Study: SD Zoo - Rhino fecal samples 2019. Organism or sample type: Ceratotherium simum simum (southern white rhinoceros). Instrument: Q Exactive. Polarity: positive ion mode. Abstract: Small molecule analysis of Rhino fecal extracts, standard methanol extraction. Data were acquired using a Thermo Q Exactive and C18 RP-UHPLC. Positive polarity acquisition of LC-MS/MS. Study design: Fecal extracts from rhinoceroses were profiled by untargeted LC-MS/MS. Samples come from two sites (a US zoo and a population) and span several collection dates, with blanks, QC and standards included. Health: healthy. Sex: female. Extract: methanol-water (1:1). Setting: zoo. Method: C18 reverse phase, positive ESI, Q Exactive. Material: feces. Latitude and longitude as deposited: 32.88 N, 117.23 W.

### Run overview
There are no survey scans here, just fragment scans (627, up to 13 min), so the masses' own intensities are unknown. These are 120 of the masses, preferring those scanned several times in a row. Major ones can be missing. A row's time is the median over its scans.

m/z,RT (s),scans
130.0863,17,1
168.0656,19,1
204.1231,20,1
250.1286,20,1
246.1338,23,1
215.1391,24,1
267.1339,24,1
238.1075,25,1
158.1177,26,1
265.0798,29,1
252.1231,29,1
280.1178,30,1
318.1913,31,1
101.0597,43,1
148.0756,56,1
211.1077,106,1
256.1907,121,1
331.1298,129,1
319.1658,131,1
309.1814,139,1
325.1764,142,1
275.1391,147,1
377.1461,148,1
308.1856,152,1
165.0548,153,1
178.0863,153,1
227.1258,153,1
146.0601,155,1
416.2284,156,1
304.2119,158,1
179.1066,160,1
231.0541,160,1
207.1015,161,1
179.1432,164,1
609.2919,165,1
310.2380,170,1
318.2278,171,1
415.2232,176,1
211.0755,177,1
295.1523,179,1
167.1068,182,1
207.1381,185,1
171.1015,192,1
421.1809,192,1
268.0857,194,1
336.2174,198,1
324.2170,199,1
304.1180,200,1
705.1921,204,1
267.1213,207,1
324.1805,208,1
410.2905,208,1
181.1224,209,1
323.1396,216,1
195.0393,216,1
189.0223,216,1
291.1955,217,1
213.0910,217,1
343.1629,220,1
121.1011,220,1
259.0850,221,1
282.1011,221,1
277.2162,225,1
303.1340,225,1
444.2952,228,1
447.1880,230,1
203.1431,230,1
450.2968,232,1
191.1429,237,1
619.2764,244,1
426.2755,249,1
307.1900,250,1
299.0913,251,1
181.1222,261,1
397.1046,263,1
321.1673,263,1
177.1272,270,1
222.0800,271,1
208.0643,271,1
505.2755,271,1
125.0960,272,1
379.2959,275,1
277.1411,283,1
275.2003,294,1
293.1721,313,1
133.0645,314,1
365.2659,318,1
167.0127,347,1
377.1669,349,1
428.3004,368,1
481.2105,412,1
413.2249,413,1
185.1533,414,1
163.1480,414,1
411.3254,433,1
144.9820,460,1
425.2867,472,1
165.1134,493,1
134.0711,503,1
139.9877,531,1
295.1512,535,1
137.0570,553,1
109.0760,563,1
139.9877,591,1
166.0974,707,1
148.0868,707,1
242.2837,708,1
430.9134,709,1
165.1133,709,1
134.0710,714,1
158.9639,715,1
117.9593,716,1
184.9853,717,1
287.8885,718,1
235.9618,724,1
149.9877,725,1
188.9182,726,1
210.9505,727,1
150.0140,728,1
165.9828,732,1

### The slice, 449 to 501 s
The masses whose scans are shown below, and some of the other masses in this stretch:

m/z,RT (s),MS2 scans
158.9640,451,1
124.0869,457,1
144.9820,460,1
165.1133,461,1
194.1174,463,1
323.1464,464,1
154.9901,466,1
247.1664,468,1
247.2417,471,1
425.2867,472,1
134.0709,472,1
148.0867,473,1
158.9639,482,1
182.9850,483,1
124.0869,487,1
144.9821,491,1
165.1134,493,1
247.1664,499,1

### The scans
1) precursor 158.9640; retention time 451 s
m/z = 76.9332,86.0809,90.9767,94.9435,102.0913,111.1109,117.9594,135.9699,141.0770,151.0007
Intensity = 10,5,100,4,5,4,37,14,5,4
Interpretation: Likely salt cluster ion.

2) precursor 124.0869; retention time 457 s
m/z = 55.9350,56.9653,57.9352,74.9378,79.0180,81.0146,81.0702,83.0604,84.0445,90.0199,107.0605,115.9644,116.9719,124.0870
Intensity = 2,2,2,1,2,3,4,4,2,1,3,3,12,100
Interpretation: Composition C6H10N3+; not identified further.

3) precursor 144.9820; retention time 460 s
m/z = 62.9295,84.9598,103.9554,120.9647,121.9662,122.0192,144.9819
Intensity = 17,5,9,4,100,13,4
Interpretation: Likely inorganic or metal-containing ion.

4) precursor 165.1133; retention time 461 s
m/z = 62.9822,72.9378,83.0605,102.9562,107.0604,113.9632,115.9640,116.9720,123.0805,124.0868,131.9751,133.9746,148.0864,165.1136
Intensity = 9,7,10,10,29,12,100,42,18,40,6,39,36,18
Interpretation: Tentative composition C8H13N4+. Much of the strong signal is not assigned to this ion.

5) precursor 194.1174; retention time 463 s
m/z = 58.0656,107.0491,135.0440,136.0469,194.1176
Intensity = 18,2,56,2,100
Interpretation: Tentatively (4-carboxyphenyl)methyl-trimethylazanium, C[N+](C)(C)Cc1ccc(C(=O)O)cc1 (C11H16NO2, [M]+).
Ranked candidates for C11H16NO2 [M]+:
  (4-carboxyphenyl)methyl-trimethylazanium, C[N+](C)(C)Cc1ccc(C(=O)O)cc1: 57%
  (3-carboxyphenyl)methyl-trimethylazanium, C[N+](C)(C)Cc1cccc(C(=O)O)c1: 6%
  none of these: 37%
Peaks:
  194.1176 = C11H16NO2+ precursor
  135.0440 = C8H7O2+ (C3H9N lost)
  58.0656 = C3H8N+ (C8H8O2 lost)

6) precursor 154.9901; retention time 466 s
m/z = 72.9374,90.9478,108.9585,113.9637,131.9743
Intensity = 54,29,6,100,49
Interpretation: Likely inorganic or metal-containing ion.

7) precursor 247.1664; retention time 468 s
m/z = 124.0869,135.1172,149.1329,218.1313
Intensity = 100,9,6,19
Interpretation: Composition C12H19N6+; not identified further. This scan alone may not settle the call.
Peaks:
  124.0869 = C6H10N3+ (C6H9N3 lost)

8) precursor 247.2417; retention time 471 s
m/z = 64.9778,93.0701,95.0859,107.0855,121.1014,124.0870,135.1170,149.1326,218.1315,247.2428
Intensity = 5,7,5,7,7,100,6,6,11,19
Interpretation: Composition C18H31+; not identified further. This scan alone may not settle the call. Much of the strong signal is not assigned to this ion.

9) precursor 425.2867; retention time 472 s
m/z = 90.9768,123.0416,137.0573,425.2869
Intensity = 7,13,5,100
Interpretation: Tentative composition C22H42NaO6+. This scan alone may not settle the call.
Ranked candidates for C22H42O6 [M+Na]+:
  Span 40, CCCCCCCCCCCCCCCC(=O)OCC(O)C1OCC(O)C1O: 22%
  none of these: 78%
Peaks:
  425.2869 = C22H42NaO6+ precursor
  137.0573 = C6H10NaO2+
  123.0416 = C5H8NaO2+

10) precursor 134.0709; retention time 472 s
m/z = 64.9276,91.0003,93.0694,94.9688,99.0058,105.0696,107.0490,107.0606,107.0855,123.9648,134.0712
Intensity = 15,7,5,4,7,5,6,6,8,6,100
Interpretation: Tentative composition C7H8N3+. This scan alone may not settle the call.

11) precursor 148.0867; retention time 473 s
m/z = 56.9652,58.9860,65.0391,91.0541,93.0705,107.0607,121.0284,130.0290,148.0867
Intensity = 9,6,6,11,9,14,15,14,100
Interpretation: Tentative composition C8H10N3+. This scan alone may not settle the call.

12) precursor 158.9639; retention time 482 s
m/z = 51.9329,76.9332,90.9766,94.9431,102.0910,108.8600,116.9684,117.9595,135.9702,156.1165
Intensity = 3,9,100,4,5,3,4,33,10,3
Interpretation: Likely salt cluster ion.

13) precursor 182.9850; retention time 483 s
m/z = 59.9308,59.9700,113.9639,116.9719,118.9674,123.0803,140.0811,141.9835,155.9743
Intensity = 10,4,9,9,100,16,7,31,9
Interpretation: Likely inorganic or metal-containing ion.

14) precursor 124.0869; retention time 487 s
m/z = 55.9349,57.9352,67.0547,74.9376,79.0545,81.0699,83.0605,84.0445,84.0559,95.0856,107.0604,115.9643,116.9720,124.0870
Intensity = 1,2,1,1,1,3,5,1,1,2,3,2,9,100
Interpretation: Composition C6H10N3+; not identified further.

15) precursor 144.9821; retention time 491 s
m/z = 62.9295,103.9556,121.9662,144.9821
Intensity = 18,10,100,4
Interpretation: Likely inorganic or metal-containing ion.

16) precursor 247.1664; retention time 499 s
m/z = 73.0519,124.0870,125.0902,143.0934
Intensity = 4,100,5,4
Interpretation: Composition C12H19N6+; not identified further. This ion alone may not settle the call.
Peaks:
  124.0870 = C6H10N3+ (C6H9N3 lost)

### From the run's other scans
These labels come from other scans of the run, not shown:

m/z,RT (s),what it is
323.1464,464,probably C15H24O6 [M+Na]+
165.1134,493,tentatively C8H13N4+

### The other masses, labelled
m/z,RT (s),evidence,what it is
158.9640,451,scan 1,probably a salt cluster ion
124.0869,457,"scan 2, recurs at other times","probably C6H10N3+ (perhaps background, or a peak's tail)"
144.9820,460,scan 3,probably an inorganic or metal-containing ion
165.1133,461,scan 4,tentatively C8H13N4+ (the spectrum may be mixed)
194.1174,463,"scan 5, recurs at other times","tentatively (4-carboxyphenyl)methyl-trimethylazanium, C11H16NO2 [M]+, usually a lab contaminant (perhaps background, or a peak's tail)"
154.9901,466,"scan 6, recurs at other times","probably an inorganic or metal-containing ion (perhaps background, or a peak's tail)"
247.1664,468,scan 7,probably C12H19N6+
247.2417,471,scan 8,probably C18H31+ (the spectrum may be mixed)
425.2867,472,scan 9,tentatively C22H42NaO6+
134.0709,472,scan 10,tentatively C7H8N3+
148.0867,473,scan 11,tentatively C8H10N3+
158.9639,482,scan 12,probably a salt cluster ion
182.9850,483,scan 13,probably an inorganic or metal-containing ion
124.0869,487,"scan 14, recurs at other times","probably C6H10N3+ (perhaps background, or a peak's tail)"
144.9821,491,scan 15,probably an inorganic or metal-containing ion
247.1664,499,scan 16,probably C12H19N6+